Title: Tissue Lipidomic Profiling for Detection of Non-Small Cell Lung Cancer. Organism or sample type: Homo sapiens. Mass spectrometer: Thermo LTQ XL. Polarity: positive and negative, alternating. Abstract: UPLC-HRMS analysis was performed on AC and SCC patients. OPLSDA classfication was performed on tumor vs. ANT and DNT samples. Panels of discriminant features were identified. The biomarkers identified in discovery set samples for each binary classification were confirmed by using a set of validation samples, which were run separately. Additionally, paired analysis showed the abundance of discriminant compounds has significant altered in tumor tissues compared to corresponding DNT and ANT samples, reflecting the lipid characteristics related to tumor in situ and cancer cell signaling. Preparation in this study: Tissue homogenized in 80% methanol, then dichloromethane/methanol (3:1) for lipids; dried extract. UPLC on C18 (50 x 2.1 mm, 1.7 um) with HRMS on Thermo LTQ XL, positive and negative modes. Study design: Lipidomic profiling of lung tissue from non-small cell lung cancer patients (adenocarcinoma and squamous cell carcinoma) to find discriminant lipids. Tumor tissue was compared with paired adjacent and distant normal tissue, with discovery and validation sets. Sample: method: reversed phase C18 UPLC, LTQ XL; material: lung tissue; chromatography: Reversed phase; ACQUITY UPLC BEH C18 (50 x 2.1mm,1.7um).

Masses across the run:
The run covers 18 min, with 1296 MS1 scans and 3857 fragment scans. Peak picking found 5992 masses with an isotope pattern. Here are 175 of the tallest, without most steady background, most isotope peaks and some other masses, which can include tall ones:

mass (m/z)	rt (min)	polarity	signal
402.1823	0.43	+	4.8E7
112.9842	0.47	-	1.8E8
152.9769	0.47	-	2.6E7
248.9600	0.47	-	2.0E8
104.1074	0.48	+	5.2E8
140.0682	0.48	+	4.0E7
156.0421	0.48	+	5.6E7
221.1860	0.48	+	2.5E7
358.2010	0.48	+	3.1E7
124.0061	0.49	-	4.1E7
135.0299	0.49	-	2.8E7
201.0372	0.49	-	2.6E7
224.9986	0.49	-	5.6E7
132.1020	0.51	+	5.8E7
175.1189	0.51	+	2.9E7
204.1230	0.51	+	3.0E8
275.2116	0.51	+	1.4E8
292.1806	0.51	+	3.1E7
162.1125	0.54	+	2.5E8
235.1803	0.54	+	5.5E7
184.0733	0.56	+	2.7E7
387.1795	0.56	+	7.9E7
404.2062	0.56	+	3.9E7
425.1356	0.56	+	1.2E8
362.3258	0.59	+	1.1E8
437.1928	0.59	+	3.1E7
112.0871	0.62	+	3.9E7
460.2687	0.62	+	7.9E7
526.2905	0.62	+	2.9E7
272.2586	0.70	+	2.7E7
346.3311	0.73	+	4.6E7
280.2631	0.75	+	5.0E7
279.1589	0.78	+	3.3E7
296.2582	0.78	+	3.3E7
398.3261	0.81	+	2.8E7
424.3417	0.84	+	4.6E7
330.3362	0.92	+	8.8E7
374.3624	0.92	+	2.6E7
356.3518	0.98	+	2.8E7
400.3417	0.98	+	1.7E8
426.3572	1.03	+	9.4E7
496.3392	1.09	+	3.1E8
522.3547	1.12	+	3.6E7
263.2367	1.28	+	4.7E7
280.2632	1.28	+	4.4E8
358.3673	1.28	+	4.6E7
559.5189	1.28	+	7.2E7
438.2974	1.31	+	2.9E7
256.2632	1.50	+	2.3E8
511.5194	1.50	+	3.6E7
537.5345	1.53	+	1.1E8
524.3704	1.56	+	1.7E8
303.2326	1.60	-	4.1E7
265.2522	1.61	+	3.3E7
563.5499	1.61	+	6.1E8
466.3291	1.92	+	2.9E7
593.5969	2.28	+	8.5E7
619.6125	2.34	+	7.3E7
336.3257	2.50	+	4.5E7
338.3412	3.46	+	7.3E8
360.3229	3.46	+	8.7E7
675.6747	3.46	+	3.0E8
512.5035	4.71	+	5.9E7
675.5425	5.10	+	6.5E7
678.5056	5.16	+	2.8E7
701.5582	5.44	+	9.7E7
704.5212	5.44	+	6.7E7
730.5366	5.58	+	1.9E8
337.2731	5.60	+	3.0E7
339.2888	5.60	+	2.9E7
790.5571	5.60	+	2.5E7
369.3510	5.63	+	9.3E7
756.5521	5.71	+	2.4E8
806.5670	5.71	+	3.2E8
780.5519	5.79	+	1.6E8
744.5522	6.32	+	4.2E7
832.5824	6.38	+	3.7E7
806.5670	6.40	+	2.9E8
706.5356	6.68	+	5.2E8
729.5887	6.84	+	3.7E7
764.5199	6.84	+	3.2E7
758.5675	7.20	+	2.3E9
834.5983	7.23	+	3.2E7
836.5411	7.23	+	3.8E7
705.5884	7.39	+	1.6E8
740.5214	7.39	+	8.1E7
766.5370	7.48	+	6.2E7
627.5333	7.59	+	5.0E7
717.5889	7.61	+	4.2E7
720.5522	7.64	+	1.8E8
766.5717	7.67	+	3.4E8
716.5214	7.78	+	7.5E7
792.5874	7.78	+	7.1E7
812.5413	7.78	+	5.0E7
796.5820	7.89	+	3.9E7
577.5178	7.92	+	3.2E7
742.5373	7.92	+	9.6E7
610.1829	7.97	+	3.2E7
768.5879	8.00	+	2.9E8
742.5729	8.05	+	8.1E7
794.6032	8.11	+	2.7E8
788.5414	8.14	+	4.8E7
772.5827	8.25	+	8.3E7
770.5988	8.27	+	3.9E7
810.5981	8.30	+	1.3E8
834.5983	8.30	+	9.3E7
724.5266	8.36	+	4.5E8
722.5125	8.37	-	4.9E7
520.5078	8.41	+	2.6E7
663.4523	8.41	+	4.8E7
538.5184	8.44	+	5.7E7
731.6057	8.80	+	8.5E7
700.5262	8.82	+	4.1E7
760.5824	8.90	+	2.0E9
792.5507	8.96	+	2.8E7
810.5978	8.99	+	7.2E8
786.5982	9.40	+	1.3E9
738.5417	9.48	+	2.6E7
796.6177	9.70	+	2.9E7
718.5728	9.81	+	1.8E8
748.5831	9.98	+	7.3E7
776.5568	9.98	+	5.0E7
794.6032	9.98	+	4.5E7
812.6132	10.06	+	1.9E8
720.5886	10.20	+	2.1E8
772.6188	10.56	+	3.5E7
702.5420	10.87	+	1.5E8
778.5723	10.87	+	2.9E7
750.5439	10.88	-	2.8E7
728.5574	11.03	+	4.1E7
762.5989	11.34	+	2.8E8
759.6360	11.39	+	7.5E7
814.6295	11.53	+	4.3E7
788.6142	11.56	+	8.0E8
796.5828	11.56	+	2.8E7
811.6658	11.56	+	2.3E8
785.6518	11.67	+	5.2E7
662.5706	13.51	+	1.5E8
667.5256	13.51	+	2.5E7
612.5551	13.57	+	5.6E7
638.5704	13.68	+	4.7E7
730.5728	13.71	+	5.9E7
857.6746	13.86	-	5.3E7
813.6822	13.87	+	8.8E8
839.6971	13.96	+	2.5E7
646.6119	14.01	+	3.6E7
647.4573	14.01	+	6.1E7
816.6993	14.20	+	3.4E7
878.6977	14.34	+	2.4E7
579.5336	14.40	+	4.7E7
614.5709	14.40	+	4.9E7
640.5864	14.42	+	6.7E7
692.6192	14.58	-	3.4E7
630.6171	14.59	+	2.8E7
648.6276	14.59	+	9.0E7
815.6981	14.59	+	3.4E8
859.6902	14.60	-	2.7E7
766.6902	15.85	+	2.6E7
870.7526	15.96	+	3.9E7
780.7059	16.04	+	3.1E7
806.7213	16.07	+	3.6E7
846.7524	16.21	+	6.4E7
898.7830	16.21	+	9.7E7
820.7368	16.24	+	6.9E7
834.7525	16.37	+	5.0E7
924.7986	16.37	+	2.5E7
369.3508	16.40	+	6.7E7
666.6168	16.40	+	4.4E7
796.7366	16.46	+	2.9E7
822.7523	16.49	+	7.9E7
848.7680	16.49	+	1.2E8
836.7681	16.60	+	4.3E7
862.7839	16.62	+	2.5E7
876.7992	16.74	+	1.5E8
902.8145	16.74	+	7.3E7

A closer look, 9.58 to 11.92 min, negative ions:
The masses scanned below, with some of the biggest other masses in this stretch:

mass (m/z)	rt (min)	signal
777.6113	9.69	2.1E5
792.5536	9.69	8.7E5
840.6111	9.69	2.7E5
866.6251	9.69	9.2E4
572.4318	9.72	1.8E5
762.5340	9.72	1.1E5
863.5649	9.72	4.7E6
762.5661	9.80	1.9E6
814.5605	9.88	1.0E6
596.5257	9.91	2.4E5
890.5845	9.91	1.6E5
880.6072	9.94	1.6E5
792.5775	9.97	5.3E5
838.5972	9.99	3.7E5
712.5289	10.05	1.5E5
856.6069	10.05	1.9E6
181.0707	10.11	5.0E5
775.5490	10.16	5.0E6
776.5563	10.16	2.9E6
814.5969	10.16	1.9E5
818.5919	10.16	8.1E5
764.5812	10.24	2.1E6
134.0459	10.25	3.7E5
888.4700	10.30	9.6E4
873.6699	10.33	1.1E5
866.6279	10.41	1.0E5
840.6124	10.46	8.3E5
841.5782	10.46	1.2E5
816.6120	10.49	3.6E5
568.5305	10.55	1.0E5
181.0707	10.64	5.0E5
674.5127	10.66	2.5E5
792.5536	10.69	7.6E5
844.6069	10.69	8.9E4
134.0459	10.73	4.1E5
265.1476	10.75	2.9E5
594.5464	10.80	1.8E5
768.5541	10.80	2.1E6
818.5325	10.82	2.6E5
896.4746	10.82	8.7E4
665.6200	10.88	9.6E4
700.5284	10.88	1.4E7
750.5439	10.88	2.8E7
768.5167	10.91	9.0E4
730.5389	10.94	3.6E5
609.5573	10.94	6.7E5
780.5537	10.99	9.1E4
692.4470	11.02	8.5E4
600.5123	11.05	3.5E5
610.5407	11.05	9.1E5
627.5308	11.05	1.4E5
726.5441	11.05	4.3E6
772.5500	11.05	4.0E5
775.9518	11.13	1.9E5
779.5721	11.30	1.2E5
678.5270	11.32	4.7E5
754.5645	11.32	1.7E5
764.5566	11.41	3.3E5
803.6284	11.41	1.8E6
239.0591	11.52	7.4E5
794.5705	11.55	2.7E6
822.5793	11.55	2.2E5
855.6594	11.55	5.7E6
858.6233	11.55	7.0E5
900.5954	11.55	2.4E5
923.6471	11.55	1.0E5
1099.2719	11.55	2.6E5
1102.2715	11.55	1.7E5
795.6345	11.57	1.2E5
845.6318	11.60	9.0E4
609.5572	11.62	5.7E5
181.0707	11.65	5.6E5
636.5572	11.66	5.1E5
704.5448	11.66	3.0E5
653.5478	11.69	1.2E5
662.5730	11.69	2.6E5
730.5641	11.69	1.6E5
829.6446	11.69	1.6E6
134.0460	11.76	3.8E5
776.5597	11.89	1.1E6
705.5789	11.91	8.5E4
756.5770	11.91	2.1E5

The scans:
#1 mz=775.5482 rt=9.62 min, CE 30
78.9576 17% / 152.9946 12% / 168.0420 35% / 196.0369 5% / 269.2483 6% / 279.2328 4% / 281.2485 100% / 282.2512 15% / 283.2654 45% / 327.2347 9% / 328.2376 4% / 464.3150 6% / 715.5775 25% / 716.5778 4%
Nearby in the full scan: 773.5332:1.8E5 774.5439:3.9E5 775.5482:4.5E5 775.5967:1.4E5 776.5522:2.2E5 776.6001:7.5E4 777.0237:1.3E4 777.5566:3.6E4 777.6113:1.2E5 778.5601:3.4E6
[M-H]- of PG 18:0_18:1, C42H81O10P (rule-based lipid annotation).
Fragment ions:
- 281.2485 C18H33O2-
- 279.2328 C18H31O2-
- 269.2483 C17H33O2-
- 168.0420 C8H8O4-•

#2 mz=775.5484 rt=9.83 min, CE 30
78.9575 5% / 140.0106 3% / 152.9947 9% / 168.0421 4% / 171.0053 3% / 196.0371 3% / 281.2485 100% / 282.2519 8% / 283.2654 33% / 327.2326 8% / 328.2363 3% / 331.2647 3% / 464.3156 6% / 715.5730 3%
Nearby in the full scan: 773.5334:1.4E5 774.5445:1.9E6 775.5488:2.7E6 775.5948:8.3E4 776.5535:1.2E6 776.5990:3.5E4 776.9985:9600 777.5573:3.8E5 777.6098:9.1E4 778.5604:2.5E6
PG 18:0_18:1, C42H81O10P, [M-H]-; phosphatidylglycerol (or its isomer BMP) by its class-specific fragments.
Fragment ions:
- 327.2326 C22H31O2-
- 281.2485 C18H33O2-
- 152.9947 C3H6O5P-

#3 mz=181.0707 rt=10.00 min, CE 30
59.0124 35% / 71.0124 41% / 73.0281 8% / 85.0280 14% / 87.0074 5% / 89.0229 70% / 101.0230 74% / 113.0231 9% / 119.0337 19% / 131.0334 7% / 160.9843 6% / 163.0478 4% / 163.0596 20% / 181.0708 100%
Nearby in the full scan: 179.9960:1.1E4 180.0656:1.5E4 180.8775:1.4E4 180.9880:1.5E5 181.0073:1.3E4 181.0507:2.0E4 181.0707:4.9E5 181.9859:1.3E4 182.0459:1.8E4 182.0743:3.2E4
Tentative composition C6H13O6-. This spectrum alone may not be enough to confirm it.

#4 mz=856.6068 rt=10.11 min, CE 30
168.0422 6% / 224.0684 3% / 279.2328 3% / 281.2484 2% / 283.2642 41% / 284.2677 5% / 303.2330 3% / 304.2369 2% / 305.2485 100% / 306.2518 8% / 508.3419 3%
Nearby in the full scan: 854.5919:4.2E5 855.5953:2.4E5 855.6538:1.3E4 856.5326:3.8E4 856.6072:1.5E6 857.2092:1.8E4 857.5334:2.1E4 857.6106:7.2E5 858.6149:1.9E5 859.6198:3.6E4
Ion C47H87NO10P-, likely [M+HCOO]- of C46H86NO8P; structure open. Estimated probability 0.97.
Fragment ions:
- 305.2485 C20H33O2-
- 283.2642 C18H35O2-
- 168.0422 C4H11NO4P-

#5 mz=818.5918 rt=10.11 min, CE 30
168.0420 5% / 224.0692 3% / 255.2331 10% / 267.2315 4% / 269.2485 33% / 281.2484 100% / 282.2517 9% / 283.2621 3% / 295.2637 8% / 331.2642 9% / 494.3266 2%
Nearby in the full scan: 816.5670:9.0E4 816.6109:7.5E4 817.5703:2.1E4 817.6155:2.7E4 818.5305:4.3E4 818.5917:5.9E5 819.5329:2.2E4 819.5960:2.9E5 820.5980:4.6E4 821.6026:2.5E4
Tentatively the lipid PC 35:1 (C43H84NO8P, [M+HCOO]-). Estimated probability 0.56.
Fragment ions:
- 331.2642 C22H35O2-
- 295.2637 C19H35O2-
- 281.2484 C18H33O2-
- 269.2485 C17H33O2-
- 267.2315 C17H31O2-
- 255.2331 C16H31O2-
- 168.0420 C4H11NO4P-

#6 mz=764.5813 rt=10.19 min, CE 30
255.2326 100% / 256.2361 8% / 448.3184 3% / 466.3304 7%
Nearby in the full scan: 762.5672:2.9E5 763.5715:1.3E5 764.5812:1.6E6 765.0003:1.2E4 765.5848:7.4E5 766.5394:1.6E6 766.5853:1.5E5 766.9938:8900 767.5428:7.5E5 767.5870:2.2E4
Ion C41H83NO9P-, likely [M+HCOO]- of C40H82NO7P; structure open. Estimated probability 0.96.
Fragment ions:
- 466.3304 C23H49NO6P-
- 255.2326 C16H31O2-

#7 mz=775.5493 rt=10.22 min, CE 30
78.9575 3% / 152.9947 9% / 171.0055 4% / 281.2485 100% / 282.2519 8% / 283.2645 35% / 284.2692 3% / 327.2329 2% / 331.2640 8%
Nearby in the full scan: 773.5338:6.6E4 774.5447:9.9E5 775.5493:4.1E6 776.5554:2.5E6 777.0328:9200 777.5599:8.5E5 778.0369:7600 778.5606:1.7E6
Level 3: PG 18:0_18:1 | C42H81O10P | [M-H]-.
Fragment ions:
- 331.2640 C22H35O2-
- 283.2645 C18H35O2-
- 281.2485 C18H33O2-
- 152.9947 C3H6O5P-

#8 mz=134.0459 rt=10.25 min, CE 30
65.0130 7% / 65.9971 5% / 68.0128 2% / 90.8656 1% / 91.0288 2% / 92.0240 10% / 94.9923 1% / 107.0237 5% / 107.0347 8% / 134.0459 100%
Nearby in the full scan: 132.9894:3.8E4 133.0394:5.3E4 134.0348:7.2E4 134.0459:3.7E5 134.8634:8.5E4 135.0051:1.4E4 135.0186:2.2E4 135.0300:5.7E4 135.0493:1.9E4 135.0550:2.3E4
Tentative composition C4H8NO4-. Possibly formed in the source.

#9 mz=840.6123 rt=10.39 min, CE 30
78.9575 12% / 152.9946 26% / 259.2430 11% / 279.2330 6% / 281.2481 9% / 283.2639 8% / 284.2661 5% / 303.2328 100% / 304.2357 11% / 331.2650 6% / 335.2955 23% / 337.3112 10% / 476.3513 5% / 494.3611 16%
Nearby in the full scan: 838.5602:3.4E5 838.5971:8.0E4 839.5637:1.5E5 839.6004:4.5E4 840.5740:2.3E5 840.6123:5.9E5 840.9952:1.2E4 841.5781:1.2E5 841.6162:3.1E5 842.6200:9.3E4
Tentatively the lipid PC O-38:4 (C46H86NO7P, [M+HCOO]-). Estimated probability 0.61.
Fragment ions:
- 494.3611 C25H53NO6P-
- 476.3513 C25H51NO5P-
- 337.3112 C22H41O2-
- 335.2955 C22H39O2-
- 331.2650 C22H35O2-
- 303.2328 C20H31O2-
- 283.2639 C18H35O2-
- 281.2481 C18H33O2-
- 279.2330 C18H31O2-
- 259.2430 C19H31-

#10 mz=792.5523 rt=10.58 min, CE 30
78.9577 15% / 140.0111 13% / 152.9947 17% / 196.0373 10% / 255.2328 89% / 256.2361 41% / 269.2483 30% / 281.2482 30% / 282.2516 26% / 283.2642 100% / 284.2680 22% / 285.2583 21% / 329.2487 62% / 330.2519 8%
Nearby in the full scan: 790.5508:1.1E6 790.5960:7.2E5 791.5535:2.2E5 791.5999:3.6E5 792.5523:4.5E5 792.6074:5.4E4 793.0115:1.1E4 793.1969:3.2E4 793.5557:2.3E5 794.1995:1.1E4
Lipid: PE 18:0_22:5 (C45H80NO8P, [M-H]-).
Fragment ions:
- 329.2487 C22H33O2-
- 285.2583 C21H33-
- 283.2642 C18H35O2-
- 281.2482 C18H33O2-
- 269.2483 C17H33O2-
- 255.2328 C16H31O2-
- 196.0373 C5H11NO5P-
- 152.9947 C3H6O5P-
- 140.0111 C2H7NO4P-

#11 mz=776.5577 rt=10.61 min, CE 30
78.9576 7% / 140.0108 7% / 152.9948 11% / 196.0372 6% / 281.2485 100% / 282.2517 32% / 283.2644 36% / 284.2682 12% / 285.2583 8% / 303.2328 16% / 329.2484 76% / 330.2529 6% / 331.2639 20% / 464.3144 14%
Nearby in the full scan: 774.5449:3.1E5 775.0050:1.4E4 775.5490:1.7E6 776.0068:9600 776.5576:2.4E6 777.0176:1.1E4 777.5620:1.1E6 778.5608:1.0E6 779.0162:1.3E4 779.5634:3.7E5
Ion C45H79NO7P-, likely [M-H]- of C45H80NO7P; structure open. Estimated probability 0.95.
Fragment ions:
- 464.3144 C23H47NO6P-
- 331.2639 C22H35O2-
- 329.2484 C22H33O2-
- 303.2328 C20H31O2-
- 285.2583 C21H33-
- 283.2644 C18H35O2-
- 281.2485 C18H33O2-
- 196.0372 C5H11NO5P-
- 152.9948 C3H6O5P-
- 140.0108 C2H7NO4P-

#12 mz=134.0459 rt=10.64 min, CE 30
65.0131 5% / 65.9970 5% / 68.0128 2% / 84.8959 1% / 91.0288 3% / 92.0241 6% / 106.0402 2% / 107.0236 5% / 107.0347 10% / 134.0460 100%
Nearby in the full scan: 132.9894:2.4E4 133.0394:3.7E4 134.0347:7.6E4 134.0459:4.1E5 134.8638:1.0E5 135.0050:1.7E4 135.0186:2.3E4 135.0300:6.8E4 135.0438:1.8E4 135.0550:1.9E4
Precursor loses HCN to 107.0347. Fragments with one fitting formula: 107.0347 C3H7O4-.

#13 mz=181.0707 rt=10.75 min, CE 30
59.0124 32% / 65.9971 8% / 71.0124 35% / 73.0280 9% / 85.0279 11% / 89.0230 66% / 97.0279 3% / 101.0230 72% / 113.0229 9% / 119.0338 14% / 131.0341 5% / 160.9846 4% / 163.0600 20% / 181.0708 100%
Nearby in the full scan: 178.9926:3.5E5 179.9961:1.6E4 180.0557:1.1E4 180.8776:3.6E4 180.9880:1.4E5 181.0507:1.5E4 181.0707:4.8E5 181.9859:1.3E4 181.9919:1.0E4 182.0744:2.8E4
Tentative composition C6H13O6-. This spectrum alone may not be enough to confirm it.

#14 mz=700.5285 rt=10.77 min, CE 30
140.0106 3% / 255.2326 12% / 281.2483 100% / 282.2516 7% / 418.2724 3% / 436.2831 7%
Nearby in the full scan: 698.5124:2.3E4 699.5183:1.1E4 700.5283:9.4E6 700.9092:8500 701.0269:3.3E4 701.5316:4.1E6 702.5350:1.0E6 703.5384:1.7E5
Ion C39H75NO7P-, likely [M-H]- of C39H76NO7P; structure open. Estimated probability 0.99. Likely class: Glycerophospholipids.
Fragment ions:
- 436.2831 C21H43NO6P-
- 281.2483 C18H33O2-
- 255.2326 C16H31O2-

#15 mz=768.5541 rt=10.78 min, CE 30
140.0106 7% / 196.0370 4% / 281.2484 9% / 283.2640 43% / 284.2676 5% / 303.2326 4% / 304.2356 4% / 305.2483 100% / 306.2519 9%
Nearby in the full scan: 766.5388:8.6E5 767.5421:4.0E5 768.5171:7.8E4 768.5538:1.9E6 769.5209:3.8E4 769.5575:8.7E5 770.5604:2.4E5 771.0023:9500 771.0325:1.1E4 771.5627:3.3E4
phosphatidylethanolamine; PE 18:0_20:3; C43H80NO8P; [M-H]-. Double-bond positions are not determined.
Fragment ions:
- 305.2483 C20H33O2-
- 283.2640 C18H35O2-
- 281.2484 C18H33O2-
- 196.0370 C5H11NO5P-

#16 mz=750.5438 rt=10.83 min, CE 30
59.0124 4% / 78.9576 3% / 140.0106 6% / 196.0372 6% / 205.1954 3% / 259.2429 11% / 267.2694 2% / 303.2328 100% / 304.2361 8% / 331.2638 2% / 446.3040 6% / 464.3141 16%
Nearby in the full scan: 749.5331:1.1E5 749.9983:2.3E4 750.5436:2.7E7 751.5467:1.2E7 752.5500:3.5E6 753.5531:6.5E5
Ion C43H77NO7P-, likely [M-H]- of C43H78NO7P; structure open. Estimated probability 0.99.
Fragment ions:
- 464.3141 C23H47NO6P-
- 446.3040 C23H45NO5P-
- 303.2328 C20H31O2-
- 259.2429 C19H31-
- 196.0372 C5H11NO5P-

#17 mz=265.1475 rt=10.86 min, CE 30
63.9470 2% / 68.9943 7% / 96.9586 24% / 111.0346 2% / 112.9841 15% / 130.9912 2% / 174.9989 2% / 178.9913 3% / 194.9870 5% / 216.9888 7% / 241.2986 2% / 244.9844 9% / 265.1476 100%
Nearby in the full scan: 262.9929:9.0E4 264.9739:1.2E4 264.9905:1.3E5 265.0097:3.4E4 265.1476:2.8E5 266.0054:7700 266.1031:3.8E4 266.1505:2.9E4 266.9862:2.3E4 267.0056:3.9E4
Composition C12H25O4S-; not identified further.

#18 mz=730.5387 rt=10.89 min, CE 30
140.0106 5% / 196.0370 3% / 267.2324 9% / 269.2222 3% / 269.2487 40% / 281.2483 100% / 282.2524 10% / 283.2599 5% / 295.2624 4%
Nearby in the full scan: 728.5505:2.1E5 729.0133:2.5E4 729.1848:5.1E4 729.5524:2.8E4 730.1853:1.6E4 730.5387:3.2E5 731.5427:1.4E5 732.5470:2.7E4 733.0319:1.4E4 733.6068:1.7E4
The fragments point to phosphatidylethanolamine: PE 17:0_18:1, C40H78NO8P, [M-H]-.
Fragment ions:
- 281.2483 C18H33O2-
- 269.2487 C17H33O2-
- 267.2324 C17H31O2-

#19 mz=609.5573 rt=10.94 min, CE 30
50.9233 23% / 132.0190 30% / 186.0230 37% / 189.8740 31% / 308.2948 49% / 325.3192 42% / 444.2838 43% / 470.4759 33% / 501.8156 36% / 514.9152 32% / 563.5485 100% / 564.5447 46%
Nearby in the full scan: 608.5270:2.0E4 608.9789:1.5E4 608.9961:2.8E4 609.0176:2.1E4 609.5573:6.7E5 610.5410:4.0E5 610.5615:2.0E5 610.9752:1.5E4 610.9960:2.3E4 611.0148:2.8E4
Tentative composition C37H73N2O4-.

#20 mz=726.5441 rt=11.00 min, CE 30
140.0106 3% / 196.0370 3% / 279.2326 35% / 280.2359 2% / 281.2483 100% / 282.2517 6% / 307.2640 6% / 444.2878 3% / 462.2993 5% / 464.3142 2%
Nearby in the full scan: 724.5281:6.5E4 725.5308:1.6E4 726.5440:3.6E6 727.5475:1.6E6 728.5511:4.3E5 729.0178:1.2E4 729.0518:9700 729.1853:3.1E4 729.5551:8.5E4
Ion C41H77NO7P-, likely [M-H]- of C41H78NO7P; structure open. Estimated probability 0.97. Likely class: Glycerophospholipids.
Fragment ions:
- 462.2993 C23H45NO6P-
- 307.2640 C20H35O2-
- 281.2483 C18H33O2-
- 279.2326 C18H31O2-

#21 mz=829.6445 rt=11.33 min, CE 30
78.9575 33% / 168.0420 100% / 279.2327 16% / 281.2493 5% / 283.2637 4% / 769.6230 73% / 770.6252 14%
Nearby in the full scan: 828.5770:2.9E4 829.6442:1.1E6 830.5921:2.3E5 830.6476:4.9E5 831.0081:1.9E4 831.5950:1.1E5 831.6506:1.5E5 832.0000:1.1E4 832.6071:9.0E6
[M+HCOO]- of SM 40:2;O2, C45H89N2O6P (rule-based lipid annotation). Sum composition; the individual chains are not resolved.
Fragment ions:
- 769.6230 C44H86N2O6P- (C2H4O2 lost)
- 283.2637 C18H35O2-
- 281.2493 C18H33O2-
- 279.2327 C18H31O2-
- 168.0420 C4H11NO4P-

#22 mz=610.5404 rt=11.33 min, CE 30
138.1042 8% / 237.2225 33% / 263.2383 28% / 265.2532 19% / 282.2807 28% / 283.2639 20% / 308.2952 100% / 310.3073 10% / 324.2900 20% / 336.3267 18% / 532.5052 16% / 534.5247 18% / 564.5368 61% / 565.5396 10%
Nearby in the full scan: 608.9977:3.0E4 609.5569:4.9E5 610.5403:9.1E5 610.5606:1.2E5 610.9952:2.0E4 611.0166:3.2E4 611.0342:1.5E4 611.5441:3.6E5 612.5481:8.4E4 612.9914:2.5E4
Composition C37H72NO5-; not identified further. Estimated probability 1.00. Likely class: Sphingolipids.
Fragment ions:
- 564.5368 C36H70NO3- (CH2O2 lost)
- 534.5247 C35H68NO2- (C2H4O3 lost)
- 336.3267 C22H42NO-
- 324.2900 C20H38NO2-
- 308.2952 C20H38NO-
- 283.2639 C18H35O2-
- 282.2807 C18H36NO-
- 265.2532 C18H33O-
- 263.2383 C18H31O-
- 237.2225 C16H29O-

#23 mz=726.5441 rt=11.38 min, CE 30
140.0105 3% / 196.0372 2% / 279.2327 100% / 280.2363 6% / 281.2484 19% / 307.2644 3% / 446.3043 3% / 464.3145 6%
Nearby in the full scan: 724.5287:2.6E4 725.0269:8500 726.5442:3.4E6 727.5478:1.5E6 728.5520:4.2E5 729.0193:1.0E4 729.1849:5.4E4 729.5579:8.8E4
Ion C41H77NO7P-, likely [M-H]- of C41H78NO7P; structure open. Estimated probability 0.96. Likely class: Glycerophospholipids.
Fragment ions:
- 464.3145 C23H47NO6P-
- 281.2484 C18H33O2-
- 279.2327 C18H31O2-

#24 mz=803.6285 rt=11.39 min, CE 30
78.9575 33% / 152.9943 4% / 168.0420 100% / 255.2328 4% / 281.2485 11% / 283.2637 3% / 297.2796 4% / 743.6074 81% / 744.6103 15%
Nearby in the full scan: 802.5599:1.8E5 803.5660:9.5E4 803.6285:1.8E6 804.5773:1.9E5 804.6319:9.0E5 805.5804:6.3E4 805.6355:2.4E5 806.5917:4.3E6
Level 3: SM 38:1;O2 | C43H87N2O6P | [M+HCOO]-.
Fragment ions:
- 743.6074 C42H84N2O6P- (C2H4O2 lost)
- 281.2485 C18H33O2-
- 255.2328 C16H31O2-
- 168.0420 C4H11NO4P-

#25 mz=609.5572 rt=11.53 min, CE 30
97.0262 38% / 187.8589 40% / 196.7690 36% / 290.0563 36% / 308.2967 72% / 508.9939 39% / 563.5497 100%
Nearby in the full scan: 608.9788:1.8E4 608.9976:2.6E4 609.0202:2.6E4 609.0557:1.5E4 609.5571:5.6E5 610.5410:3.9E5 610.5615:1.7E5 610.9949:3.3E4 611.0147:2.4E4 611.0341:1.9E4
Tentative composition C37H73N2O4-.

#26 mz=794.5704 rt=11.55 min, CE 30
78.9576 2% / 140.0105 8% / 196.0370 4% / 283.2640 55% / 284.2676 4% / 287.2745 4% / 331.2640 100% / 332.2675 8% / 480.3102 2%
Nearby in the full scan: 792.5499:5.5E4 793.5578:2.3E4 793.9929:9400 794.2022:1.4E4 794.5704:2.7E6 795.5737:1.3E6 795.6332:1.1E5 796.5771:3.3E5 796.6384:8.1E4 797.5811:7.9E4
Lipid: PE 18:0_22:4 (C45H82NO8P, [M-H]-). Chain lengths come from the fragments; sn-positions and double-bond positions are open.
Fragment ions:
- 331.2640 C22H35O2-
- 283.2640 C18H35O2-
- 196.0370 C5H11NO5P-

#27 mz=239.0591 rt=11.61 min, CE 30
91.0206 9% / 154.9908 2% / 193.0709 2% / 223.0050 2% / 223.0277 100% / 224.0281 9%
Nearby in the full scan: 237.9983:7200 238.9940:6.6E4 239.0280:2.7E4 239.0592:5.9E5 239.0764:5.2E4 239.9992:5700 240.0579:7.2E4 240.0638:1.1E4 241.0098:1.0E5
Formula candidates: C8H15O6S-, score 0.41; C11H12ClN2O2-, score 0.12.

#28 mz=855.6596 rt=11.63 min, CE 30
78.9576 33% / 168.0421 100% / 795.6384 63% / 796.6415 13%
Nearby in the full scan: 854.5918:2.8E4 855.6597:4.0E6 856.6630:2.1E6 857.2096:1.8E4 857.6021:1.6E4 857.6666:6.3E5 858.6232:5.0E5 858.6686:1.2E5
Lipid: SM 42:3;O2 (C47H91N2O6P, [M+HCOO]-). Sum composition; the individual chains are not resolved.
Fragment ions:
- 795.6384 C46H88N2O6P- (C2H4O2 lost)
- 168.0421 C4H11NO4P-

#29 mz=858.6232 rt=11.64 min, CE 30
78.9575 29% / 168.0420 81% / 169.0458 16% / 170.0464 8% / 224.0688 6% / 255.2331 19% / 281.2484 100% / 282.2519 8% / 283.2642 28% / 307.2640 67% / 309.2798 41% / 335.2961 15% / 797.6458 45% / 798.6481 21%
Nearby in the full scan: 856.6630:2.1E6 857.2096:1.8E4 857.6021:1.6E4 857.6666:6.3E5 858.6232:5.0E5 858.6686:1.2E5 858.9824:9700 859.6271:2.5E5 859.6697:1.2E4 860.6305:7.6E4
Ion C47H89NO10P-, likely [M+HCOO]- of C46H88NO8P; structure open. Estimated probability 0.91.
Fragment ions:
- 335.2961 C22H39O2-
- 309.2798 C20H37O2-
- 307.2640 C20H35O2-
- 283.2642 C18H35O2-
- 281.2484 C18H33O2-
- 255.2331 C16H31O2-
- 224.0688 C7H15NO5P-
- 168.0420 C4H11NO4P-

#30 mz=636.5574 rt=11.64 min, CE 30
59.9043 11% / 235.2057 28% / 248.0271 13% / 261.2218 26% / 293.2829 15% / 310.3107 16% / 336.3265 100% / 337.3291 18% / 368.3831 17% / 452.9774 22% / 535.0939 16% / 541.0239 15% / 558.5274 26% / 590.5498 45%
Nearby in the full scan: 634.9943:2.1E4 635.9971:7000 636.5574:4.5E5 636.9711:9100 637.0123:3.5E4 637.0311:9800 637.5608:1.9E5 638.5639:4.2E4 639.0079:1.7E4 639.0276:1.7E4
Composition C39H74NO5-; not identified further. Estimated probability 1.00.
Fragment ions:
- 590.5498 C38H72NO3- (CH2O2 lost)
- 336.3265 C22H42NO-
- 310.3107 C20H40NO-
- 261.2218 C18H29O-
- 235.2057 C16H27O-

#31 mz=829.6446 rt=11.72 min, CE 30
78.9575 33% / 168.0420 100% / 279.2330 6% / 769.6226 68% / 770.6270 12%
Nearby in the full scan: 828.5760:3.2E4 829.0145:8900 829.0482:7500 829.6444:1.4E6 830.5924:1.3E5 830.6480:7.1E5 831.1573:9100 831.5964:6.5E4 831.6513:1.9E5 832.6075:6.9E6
sphingomyelin; SM 40:2;O2; C45H89N2O6P; [M+HCOO]-.
Fragment ions:
- 769.6226 C44H86N2O6P- (C2H4O2 lost)
- 279.2330 C18H31O2-
- 168.0420 C4H11NO4P-

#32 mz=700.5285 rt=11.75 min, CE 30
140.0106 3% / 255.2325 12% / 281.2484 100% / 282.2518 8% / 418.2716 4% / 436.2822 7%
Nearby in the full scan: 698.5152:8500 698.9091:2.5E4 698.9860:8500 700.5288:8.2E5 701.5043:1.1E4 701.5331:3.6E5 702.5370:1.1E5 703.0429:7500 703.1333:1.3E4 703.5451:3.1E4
Ion C39H75NO7P-, likely [M-H]- of C39H76NO7P; structure open. Estimated probability 0.99.
Fragment ions:
- 436.2822 C21H43NO6P-
- 281.2484 C18H33O2-
- 255.2325 C16H31O2-

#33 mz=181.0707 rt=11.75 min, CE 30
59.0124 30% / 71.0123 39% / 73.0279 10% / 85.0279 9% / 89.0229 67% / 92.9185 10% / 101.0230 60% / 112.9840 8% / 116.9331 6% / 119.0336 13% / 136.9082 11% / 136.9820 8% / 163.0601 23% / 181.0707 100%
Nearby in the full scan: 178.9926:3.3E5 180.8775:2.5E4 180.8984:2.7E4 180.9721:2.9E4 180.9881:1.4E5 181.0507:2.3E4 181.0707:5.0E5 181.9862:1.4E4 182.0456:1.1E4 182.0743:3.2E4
Tentative composition C6H13O6-. This spectrum alone may not be enough to confirm it.

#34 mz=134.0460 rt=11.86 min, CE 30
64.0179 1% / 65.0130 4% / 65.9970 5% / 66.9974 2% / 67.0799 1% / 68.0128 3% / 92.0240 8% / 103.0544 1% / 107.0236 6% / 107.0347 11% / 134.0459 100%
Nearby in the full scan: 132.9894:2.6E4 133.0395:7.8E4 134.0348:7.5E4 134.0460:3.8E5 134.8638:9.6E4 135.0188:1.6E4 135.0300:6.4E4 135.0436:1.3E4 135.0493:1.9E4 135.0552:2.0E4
Precursor loses HCN to 107.0347. Fragments with one fitting formula: 107.0347 C3H7O4-.

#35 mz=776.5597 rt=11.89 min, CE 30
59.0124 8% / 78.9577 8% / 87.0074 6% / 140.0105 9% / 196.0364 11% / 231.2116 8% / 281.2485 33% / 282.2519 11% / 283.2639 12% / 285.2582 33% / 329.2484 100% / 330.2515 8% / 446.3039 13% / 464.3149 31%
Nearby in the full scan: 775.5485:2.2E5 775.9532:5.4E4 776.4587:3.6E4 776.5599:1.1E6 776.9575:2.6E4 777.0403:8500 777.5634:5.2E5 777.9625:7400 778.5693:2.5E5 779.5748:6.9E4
Ion C45H79NO7P-, likely [M-H]- of C45H80NO7P; structure open. Estimated probability 0.94.
Fragment ions:
- 464.3149 C23H47NO6P-
- 446.3039 C23H45NO5P-
- 329.2484 C22H33O2-
- 285.2582 C21H33-
- 283.2639 C18H35O2-
- 281.2485 C18H33O2-
- 231.2116 C17H27-

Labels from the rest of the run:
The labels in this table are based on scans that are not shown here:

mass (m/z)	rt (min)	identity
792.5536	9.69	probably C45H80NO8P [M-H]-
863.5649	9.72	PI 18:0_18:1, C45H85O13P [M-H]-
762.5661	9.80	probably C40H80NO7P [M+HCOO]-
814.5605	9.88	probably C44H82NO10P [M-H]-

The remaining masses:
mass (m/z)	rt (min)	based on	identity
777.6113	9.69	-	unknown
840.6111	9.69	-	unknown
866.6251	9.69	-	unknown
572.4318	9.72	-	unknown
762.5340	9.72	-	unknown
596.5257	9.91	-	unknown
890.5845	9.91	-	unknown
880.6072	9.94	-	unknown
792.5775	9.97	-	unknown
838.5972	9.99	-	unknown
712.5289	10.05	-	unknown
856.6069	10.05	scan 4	probably C46H86NO8P [M+HCOO]-
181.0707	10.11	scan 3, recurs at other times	tentatively C6H13O6- (perhaps background, or a peak's tail)
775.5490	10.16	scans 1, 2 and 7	PG 18:0_18:1 or its isomer BMP, C42H81O10P [M-H]-
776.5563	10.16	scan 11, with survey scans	probably an isotope peak of 775.5490, and not the ion that its scan alone suggests
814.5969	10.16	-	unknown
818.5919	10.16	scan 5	tentatively PC 35:1, C43H84NO8P [M+HCOO]-
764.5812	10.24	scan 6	probably C40H82NO7P [M+HCOO]-
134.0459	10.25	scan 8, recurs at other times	tentatively C4H8NO4- (perhaps background, or a peak's tail)
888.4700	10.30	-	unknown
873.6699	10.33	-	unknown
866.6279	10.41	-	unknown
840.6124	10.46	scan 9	tentatively PC O-38:4, C46H86NO7P [M+HCOO]-
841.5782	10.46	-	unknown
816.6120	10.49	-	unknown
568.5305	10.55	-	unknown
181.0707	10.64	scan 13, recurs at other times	tentatively C6H13O6- (perhaps background, or a peak's tail)
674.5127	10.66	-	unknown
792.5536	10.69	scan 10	PE 18:0_22:5, C45H80NO8P [M-H]-
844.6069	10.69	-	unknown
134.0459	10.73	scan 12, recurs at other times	unknown (perhaps background, or a peak's tail)
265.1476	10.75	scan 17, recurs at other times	probably C12H25O4S- (perhaps background, or a peak's tail)
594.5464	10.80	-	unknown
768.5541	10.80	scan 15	PE 18:0_20:3, C43H80NO8P [M-H]-
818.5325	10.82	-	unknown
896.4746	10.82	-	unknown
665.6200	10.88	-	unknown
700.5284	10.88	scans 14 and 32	probably C39H76NO7P [M-H]-
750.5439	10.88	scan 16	probably C43H78NO7P [M-H]-
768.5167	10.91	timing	probably [M-H+HCOONa]- of the molecule that gives 700.5284 (C39H76NO7P)
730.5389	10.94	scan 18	PE 17:0_18:1, C40H78NO8P [M-H]-
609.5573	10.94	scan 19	tentatively C37H73N2O4-
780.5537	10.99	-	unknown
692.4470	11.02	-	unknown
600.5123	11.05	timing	probably [M+Cl]- of the molecule that gives 610.5407 (C36H71NO3)
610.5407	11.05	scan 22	C37H72NO5-, which with 600.5123 and 627.5308 fits [M+HCOO]- of C36H71NO3
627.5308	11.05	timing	probably [M+NO3]- of the molecule that gives 610.5407 (C36H71NO3)
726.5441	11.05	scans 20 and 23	probably C41H78NO7P [M-H]-
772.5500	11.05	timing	probably [M+HCOO]- of the molecule that gives 726.5441 (C41H78NO7P)
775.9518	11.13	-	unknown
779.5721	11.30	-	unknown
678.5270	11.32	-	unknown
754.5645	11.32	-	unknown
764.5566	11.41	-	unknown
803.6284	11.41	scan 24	SM 38:1;O2, C43H87N2O6P [M+HCOO]-
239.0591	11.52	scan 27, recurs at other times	unknown (perhaps background, or a peak's tail)
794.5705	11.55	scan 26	PE 18:0_22:4, C45H82NO8P [M-H]-
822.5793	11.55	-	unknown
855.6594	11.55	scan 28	SM 42:3;O2, C47H91N2O6P [M+HCOO]-
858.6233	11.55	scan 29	probably C46H88NO8P [M+HCOO]-
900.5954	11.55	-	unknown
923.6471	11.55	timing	probably [M+HCOO+HCOONa]- of the molecule that gives 855.6594 (SM 42:3;O2)
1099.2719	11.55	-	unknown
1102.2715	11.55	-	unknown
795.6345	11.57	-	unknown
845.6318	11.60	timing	probably [M+Cl]- of the molecule that gives 855.6594 (SM 42:3;O2)
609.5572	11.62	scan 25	tentatively C37H73N2O4-
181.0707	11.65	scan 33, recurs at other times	tentatively C6H13O6- (perhaps background, or a peak's tail)
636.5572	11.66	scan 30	C39H74NO5-, which with 653.5478 and 704.5448 fits [M+HCOO]- of C38H73NO3
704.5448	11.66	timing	probably [M+HCOO+HCOONa]- of the molecule that gives 636.5572 (C38H73NO3)
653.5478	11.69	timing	probably [M+NO3]- of the molecule that gives 636.5572 (C38H73NO3)
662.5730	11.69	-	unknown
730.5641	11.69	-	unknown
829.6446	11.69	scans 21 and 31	SM 40:2;O2, C45H89N2O6P [M+HCOO]-
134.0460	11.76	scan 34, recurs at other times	unknown (perhaps background, or a peak's tail)
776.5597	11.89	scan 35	probably C45H80NO7P [M-H]-
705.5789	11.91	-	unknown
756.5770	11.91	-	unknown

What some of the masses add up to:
- At 10.88 min, 2 masses probably come from one molecule, C39H76NO7P: 700.5284 [M-H]- and 768.5167 [M-H+HCOONa]-.
- At 11.05 min, 2 masses probably come from one molecule, C41H78NO7P: 726.5441 [M-H]- and 772.5500 [M+HCOO]-.
- At 11.05 min, 3 masses probably come from one molecule, C36H71NO3: 610.5407 [M+HCOO]-, 600.5123 [M+Cl]- and 627.5308 [M+NO3]-.
- At 11.55 min, 3 masses probably come from one molecule, SM 42:3;O2 (C47H91N2O6P): 855.6594 [M+HCOO]-, 845.6318 [M+Cl]- and 923.6471 [M+HCOO+HCOONa]-.
- At 11.66 min, 3 masses probably come from one molecule, C38H73NO3: 636.5572 [M+HCOO]-, 653.5478 [M+NO3]- and 704.5448 [M+HCOO+HCOONa]-.